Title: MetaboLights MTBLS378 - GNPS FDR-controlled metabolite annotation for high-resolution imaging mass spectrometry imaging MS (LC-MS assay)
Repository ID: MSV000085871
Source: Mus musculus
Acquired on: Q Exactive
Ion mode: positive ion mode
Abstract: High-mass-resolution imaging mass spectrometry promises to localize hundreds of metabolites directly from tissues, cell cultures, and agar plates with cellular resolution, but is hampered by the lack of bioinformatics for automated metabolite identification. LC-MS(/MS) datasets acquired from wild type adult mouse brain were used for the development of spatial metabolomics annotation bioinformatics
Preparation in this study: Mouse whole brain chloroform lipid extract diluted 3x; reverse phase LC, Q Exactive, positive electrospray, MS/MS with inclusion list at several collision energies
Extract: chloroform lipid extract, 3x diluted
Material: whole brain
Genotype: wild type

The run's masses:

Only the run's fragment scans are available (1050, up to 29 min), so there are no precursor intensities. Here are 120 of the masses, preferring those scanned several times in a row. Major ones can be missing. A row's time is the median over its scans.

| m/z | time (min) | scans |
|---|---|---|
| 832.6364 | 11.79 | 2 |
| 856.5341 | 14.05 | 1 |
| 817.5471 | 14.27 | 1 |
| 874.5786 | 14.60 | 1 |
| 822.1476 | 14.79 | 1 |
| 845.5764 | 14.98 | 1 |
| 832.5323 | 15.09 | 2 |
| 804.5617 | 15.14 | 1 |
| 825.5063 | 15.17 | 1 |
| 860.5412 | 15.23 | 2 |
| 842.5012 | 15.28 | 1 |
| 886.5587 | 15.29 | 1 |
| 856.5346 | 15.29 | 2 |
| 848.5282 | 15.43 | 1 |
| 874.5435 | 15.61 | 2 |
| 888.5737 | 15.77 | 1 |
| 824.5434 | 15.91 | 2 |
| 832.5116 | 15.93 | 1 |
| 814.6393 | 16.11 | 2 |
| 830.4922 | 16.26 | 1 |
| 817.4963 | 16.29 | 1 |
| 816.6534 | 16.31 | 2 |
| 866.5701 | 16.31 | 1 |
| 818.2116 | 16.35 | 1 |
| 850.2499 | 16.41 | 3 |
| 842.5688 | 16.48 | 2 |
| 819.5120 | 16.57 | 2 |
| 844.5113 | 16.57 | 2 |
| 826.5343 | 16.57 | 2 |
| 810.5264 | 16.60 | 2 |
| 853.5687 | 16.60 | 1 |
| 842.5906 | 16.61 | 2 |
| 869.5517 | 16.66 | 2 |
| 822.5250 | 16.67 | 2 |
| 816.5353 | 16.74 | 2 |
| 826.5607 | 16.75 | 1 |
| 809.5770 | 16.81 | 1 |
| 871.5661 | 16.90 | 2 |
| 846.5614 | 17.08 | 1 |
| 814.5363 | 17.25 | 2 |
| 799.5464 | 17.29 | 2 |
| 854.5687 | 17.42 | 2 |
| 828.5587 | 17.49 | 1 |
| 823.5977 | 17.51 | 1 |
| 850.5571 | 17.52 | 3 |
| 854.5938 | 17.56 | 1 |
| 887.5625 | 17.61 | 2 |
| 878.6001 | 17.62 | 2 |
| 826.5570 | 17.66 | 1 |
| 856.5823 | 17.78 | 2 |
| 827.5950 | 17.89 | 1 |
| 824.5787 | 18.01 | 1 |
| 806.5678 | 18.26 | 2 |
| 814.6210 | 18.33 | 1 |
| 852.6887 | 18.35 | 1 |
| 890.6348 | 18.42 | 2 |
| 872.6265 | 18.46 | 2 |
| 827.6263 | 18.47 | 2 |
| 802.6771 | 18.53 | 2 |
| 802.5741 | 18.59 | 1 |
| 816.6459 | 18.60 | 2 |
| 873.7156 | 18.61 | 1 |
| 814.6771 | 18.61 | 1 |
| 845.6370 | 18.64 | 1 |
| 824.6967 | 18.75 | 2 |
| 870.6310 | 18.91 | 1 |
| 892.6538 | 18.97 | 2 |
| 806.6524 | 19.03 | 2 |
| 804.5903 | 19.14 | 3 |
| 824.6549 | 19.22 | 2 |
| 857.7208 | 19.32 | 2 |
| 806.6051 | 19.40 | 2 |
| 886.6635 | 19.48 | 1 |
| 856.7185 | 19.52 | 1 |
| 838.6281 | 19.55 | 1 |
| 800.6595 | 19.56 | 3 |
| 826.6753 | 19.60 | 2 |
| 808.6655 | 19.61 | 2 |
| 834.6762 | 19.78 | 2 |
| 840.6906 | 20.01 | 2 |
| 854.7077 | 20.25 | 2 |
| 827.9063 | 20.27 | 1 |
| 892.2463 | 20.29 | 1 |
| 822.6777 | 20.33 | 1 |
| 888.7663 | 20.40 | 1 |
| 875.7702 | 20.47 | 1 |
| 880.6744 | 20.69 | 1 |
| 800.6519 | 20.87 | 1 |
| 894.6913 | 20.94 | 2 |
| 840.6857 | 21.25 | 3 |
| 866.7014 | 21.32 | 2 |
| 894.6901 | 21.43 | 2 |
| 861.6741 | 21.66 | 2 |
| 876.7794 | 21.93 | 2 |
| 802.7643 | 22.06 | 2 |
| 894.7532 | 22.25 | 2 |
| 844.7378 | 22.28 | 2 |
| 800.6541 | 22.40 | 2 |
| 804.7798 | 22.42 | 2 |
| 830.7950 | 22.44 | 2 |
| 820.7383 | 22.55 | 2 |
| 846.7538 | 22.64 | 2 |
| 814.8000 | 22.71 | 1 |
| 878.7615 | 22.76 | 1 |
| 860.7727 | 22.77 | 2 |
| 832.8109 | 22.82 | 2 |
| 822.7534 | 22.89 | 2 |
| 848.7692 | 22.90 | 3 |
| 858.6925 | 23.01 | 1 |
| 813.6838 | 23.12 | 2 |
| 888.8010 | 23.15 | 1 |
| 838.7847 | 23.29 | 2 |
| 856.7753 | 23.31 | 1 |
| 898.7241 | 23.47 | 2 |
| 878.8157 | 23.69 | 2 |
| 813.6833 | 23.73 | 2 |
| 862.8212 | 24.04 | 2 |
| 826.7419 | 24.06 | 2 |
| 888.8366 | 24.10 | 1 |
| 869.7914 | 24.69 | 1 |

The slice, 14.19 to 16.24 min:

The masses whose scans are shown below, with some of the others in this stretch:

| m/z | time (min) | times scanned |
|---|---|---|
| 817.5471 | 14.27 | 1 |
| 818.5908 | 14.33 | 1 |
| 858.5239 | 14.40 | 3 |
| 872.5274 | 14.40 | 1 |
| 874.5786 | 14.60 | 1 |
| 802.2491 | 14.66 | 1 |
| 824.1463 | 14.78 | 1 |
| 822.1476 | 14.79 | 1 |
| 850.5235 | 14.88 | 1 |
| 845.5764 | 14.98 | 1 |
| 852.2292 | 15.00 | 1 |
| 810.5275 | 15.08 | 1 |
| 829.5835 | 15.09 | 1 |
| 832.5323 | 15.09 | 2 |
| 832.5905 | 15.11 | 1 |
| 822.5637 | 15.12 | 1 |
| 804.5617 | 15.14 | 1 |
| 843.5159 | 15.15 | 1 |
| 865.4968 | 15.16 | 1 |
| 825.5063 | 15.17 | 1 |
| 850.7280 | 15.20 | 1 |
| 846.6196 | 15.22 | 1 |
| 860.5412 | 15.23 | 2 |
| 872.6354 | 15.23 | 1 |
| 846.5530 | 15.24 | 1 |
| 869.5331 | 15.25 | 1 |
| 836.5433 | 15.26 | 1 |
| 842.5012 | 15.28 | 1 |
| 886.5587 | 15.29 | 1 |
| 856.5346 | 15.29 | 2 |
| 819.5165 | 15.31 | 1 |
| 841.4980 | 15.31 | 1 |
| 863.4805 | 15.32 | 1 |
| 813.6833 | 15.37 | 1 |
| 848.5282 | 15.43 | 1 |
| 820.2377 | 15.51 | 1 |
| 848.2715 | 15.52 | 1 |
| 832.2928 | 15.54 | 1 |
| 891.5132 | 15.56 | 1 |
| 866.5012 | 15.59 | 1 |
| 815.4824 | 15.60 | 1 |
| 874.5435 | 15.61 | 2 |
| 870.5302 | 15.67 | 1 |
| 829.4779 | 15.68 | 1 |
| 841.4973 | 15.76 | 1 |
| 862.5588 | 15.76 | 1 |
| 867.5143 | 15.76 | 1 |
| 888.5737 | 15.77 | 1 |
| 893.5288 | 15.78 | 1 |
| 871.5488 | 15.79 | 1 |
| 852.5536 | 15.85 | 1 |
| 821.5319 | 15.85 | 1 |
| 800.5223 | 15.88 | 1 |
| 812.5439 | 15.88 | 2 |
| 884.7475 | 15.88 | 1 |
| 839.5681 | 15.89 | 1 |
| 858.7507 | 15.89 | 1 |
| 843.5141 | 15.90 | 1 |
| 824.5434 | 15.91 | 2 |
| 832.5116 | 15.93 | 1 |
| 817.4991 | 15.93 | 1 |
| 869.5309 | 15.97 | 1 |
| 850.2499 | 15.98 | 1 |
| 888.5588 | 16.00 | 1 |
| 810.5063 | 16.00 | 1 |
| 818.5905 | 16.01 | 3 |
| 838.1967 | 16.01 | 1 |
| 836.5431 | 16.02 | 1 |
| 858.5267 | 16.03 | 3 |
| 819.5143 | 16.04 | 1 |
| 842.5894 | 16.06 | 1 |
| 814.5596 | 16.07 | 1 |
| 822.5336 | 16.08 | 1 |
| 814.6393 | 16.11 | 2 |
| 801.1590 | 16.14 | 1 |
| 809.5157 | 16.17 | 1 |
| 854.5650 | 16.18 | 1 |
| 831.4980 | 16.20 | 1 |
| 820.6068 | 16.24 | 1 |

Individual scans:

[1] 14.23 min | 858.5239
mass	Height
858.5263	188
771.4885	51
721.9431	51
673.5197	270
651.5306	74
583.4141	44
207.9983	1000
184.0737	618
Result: C46H78NNaO10P+; most likely C46H78NO10P as [M+Na]+. No structure assigned. Likely class: Glycerophospholipids.
Annotated peaks:
858.5263 C46H78NNaO10P+ precursor
207.9983 C3H8NNaO6P+

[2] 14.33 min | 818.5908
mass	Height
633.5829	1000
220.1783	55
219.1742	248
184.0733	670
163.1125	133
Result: Lipid: PS 38:1 (C44H84NO10P, [M+H]+).
Annotated peaks:
633.5829 C41H77O4+
219.1742 C15H23O+
163.1125 C11H15O+

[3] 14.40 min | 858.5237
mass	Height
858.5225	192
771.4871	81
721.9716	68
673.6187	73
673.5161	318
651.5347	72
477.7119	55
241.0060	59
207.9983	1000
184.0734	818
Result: C46H78NNaO10P+; most likely C46H78NO10P as [M+Na]+. No structure assigned. Likely class: Glycerophospholipids.
Annotated peaks:
858.5225 C46H78NNaO10P+ precursor
651.5347 C43H71O4+
207.9983 C3H8NNaO6P+

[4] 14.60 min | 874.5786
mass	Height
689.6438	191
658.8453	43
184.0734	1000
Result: C46H85NO12P+; most likely C46H84NO12P as [M+H]+. No structure assigned.
Annotated peaks:
689.6438 C45H85O4+

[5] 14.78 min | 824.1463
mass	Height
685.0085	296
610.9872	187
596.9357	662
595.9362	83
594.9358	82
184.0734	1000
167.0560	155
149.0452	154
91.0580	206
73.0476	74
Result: Fragments with one fitting formula: 167.0560 C6H7N4O2+, 149.0452 C6H5N4O+. No confident formula. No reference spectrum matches.

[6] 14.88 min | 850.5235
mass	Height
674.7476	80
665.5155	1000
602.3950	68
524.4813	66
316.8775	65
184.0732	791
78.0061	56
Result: Ion formula probably C46H77NO11P+.
Annotated peaks:
665.5155 C39H72NO5P+•
602.3950 C35H57NO5P+
524.4813 C36H62NO+

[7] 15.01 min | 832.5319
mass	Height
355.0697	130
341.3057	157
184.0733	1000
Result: Ion formula probably C43H79NO12P+.
Annotated peaks:
341.3057 C21H41O3+

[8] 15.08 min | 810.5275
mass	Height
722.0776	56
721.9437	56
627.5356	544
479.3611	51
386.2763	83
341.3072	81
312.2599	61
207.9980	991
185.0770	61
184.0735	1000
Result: Lipid PS 38:5 (C44H76NO10P, [M+H]+); chains and positions are not fixed.
Annotated peaks:
627.5356 C41H71O4+

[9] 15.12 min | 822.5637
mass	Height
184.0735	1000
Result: C46H81NO9P+; most likely C46H80NO9P as [M+H]+. No structure assigned. Likely class: Glycerophospholipids.

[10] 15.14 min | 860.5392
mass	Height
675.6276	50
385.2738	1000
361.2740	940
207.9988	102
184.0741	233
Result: The ion is C48H79NO10P+. Likely class: Glycerophospholipids.
Annotated peaks:
385.2738 C25H37O3+
361.2740 C23H37O3+

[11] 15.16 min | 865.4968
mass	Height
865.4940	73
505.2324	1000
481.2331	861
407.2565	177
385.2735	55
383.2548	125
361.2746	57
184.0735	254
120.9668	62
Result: Ion formula probably C48H75NaO10P+.
Annotated peaks:
865.4940 C48H75NaO10P+ precursor
505.2324 C25H39NaO7P+
385.2735 C25H37O3+

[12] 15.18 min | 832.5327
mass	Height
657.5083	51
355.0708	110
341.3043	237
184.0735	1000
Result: Ion formula probably C43H79NO12P+.
Annotated peaks:
657.5083 C41H69O6+
341.3043 C21H41O3+

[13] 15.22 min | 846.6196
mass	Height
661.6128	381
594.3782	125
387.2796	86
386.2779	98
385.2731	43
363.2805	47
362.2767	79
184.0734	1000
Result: Level 3: PS 40:1 | C46H88NO10P | [M+H]+.
Annotated peaks:
661.6128 C43H81O4+
385.2731 C25H37O3+

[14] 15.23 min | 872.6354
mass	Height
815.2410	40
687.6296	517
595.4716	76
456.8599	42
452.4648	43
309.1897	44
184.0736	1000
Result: Lipid: PS 42:2 (C48H90NO10P, [M+H]+). Sum composition; the individual chains are not resolved.
Annotated peaks:
687.6296 C45H83O4+
309.1897 C14H29O7+

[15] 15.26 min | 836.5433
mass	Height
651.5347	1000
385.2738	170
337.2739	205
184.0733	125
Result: PS 40:6, C46H78NO10P, [M+H]+; phosphatidylserine by its class-specific fragments. Sum composition; the individual chains are not resolved.
Annotated peaks:
651.5347 C43H71O4+
385.2738 C25H37O3+
337.2739 C21H37O3+

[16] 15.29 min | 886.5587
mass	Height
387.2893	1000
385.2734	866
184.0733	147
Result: C50H81NO10P+; most likely C50H77O10P as [M+NH4]+. No structure assigned.
Annotated peaks:
387.2893 C25H39O3+
385.2734 C25H37O3+

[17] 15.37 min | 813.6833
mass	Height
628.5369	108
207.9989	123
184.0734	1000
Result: sphingomyelin; SM 42:2;O2; C47H93N2O6P; [M+H]+. Only the total of carbons and double bonds is known.

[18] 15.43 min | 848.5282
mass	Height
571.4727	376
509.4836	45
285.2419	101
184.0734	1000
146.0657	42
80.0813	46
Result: PI 34:4, C43H75O13P, [M+NH4]+; phosphatidylinositol by its class-specific fragments. Sum composition; the individual chains are not resolved.
Annotated peaks:
571.4727 C37H63O4+
285.2419 C17H33O3+

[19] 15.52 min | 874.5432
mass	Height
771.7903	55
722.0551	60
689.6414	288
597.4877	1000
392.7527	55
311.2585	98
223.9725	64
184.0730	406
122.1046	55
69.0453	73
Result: PI 36:5, C45H77O13P, [M+NH4]+; phosphatidylinositol by its class-specific fragments. Only the total of carbons and double bonds is known.
Annotated peaks:
597.4877 C39H65O4+
311.2585 C19H35O3+

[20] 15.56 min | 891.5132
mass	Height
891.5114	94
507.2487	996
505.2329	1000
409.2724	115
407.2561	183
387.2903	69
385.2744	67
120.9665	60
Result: Ion formula probably C50H77NaO10P+.
Annotated peaks:
891.5114 C50H77NaO10P+ precursor
409.2724 C27H37O3+
385.2744 C25H37O3+

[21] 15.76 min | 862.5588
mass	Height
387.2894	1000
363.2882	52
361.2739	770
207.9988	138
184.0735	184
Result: C48H81NO10P+; most likely C48H80NO10P as [M+H]+. No structure assigned. Likely class: Glycerophospholipids.
Annotated peaks:
387.2894 C25H39O3+
363.2882 C23H39O3+
361.2739 C23H37O3+

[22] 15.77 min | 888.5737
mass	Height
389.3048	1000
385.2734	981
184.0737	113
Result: Ion formula probably C50H83NO10P+.
Annotated peaks:
389.3048 C25H41O3+
385.2734 C25H37O3+

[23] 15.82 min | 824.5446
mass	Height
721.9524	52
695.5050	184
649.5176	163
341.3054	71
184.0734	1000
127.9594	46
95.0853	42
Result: Ion formula probably C45H79NO10P+. A better scan would help confirm this.
Annotated peaks:
695.5050 C43H70NO4P+•
341.3054 C21H41O3+
95.0853 C7H11+

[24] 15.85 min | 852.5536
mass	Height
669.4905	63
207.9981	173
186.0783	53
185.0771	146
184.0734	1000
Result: PC 42:11, C50H78NO8P, [M+H]+; phosphatidylcholine by its class-specific fragments. Only the total of carbons and double bonds is known.

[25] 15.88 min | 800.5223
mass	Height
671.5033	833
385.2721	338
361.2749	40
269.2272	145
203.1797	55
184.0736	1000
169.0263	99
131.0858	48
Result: The ion is C46H75NO8P+. Likely class: Glycerophospholipids.
Annotated peaks:
671.5033 C45H67O4+
203.1797 C15H23+
169.0263 C4H10O5P+
131.0858 C10H11+

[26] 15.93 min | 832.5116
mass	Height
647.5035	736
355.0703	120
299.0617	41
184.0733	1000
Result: Lipid: PS 40:8 (C46H74NO10P, [M+H]+). Only the total of carbons and double bonds is known.
Annotated peaks:
647.5035 C43H67O4+

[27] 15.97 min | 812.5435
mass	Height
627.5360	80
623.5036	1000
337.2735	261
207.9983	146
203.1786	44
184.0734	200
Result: PG 38:6, C44H75O10P, [M+NH4]+; phosphatidylglycerol (or its isomer BMP) by its class-specific fragments. Only the total of carbons and double bonds is known.
Annotated peaks:
627.5360 C41H71O4+
623.5036 C41H67O4+
337.2735 C21H37O3+
203.1786 C15H23+

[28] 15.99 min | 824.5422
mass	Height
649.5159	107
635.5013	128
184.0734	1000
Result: Ion formula probably C45H79NO10P+.
Annotated peaks:
649.5159 C36H74O7P+

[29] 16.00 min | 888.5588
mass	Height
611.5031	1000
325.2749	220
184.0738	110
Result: Ion formula probably C46H83NO13P+. Likely class: Glycerophospholipids.
Annotated peaks:
611.5031 C40H67O4+
325.2749 C23H35N+•

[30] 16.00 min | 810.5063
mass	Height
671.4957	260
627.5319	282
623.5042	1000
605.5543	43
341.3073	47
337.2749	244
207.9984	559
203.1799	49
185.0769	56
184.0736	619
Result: Formula only (level 4): ion C47H73NO8P+; adduct uncertain.
Annotated peaks:
623.5042 C41H67O4+
337.2749 C24H35N+•
203.1799 C15H23+

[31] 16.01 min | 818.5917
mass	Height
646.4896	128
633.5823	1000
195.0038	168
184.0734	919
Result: Lipid: PS 38:1 (C44H84NO10P, [M+H]+). Only the total of carbons and double bonds is known.
Annotated peaks:
633.5823 C41H77O4+

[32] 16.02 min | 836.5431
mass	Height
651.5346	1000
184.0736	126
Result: Fragments are those of a phosphatidylserine. Mass fits PS 40:6, C46H78NO10P, as [M+H]+.
Annotated peaks:
651.5346 C43H71O4+

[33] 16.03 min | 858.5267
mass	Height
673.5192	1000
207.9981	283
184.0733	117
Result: PS 42:9, C48H76NO10P, [M+H]+; phosphatidylserine by its class-specific fragments.
Annotated peaks:
673.5192 C45H69O4+

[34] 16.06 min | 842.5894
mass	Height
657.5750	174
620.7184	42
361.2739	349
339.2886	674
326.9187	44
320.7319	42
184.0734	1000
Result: C46H85NO10P+; most likely C46H84NO10P as [M+H]+. No structure assigned. Likely class: Glycerophospholipids.
Annotated peaks:
361.2739 C23H37O3+
339.2886 C21H39O3+

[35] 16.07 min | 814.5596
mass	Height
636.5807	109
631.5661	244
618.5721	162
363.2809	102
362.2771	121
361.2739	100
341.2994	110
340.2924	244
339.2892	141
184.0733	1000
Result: Ion formula probably C44H81NO10P+.
Annotated peaks:
631.5661 C41H75O4+
361.2739 C23H37O3+
339.2892 C21H39O3+

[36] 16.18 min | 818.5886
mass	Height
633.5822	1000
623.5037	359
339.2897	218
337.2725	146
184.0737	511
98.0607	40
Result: [M+H]+ of PS 38:1, C44H84NO10P (rule-based lipid annotation). Only the total of carbons and double bonds is known.
Annotated peaks:
633.5822 C41H77O4+
623.5037 C41H67O4+
339.2897 C21H39O3+
337.2725 C21H37O3+
98.0607 C5H8NO+

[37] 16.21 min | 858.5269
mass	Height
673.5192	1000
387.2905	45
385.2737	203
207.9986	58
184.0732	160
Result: Level 3: PS 42:9 | C48H76NO10P | [M+H]+. Only the total of carbons and double bonds is known.
Annotated peaks:
673.5192 C45H69O4+
385.2737 C25H37O3+

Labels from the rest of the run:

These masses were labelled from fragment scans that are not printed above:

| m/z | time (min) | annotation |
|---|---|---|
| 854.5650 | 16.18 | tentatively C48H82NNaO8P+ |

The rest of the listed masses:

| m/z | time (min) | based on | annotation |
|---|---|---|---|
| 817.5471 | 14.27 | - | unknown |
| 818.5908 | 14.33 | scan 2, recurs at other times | PS 38:1, C44H84NO10P [M+H]+ (perhaps background, or a peak's tail) |
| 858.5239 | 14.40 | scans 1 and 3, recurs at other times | probably C46H78NO10P [M+Na]+ (perhaps background, or a peak's tail) |
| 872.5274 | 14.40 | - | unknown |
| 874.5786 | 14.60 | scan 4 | probably C46H84NO12P [M+H]+ |
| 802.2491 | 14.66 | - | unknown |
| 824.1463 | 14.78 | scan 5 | unknown |
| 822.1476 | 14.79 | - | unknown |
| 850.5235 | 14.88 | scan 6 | tentatively C46H77NO11P+ |
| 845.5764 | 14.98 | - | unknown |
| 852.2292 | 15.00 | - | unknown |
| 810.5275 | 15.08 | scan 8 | PS 38:5, C44H76NO10P [M+H]+ |
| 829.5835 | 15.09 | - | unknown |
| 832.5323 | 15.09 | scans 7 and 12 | tentatively C43H79NO12P+ |
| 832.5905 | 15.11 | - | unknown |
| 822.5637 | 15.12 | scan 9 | probably C46H80NO9P [M+H]+ |
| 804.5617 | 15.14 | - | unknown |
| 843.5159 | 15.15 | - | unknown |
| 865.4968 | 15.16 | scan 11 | tentatively C48H75NaO10P+ |
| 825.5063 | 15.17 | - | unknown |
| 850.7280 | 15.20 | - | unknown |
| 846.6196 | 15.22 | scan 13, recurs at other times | PS 40:1, C46H88NO10P [M+H]+ (perhaps background, or a peak's tail) |
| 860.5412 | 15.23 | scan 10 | C48H79NO10P+ |
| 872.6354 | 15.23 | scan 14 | PS 42:2, C48H90NO10P [M+H]+ |
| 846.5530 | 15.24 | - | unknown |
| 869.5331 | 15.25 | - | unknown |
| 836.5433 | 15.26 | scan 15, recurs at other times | PS 40:6, C46H78NO10P [M+H]+ (perhaps background, or a peak's tail) |
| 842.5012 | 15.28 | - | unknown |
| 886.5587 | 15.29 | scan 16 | probably C50H77O10P [M+NH4]+ |
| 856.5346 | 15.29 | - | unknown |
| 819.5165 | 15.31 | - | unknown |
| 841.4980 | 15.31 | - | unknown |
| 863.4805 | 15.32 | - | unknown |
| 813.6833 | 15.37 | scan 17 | SM 42:2;O2, C47H93N2O6P [M+H]+ |
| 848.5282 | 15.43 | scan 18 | PI 34:4, C43H75O13P [M+NH4]+ |
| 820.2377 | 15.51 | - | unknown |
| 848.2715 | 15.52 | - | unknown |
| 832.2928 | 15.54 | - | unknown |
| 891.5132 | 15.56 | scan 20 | tentatively C50H77NaO10P+ |
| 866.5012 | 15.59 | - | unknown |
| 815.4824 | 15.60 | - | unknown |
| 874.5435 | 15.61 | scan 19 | PI 36:5, C45H77O13P [M+NH4]+ |
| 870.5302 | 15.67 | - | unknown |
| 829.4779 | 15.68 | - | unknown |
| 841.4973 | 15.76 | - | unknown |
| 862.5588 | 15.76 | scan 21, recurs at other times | probably C48H80NO10P [M+H]+ (perhaps background, or a peak's tail) |
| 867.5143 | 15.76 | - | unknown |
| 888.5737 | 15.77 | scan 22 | tentatively C50H83NO10P+ |
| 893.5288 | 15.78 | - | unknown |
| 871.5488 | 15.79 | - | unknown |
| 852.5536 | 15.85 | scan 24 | PC 42:11, C50H78NO8P [M+H]+ |
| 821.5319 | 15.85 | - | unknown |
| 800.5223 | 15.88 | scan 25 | C46H75NO8P+ |
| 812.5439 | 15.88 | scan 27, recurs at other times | PG 38:6 or its isomer BMP, C44H75O10P [M+NH4]+ (perhaps background, or a peak's tail) |
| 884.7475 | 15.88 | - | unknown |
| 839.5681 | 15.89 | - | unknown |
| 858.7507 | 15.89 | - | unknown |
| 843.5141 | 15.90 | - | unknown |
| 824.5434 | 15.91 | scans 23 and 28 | tentatively C45H79NO10P+ |
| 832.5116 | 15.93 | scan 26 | PS 40:8, C46H74NO10P [M+H]+ |
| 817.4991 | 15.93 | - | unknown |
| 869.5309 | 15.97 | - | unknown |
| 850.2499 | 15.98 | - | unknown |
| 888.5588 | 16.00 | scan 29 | tentatively C46H83NO13P+ |
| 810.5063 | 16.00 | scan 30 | C47H73NO8P+ |
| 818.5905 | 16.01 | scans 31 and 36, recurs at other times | PS 38:1, C44H84NO10P [M+H]+ (perhaps background, or a peak's tail) |
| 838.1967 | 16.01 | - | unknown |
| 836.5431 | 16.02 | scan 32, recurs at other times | PS 40:6, C46H78NO10P [M+H]+ (perhaps background, or a peak's tail) |
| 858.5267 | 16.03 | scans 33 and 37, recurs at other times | PS 42:9, C48H76NO10P [M+H]+ (perhaps background, or a peak's tail) |
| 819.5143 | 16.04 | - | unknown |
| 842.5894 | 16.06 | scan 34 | probably C46H84NO10P [M+H]+ |
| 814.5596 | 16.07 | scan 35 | tentatively C44H81NO10P+ |
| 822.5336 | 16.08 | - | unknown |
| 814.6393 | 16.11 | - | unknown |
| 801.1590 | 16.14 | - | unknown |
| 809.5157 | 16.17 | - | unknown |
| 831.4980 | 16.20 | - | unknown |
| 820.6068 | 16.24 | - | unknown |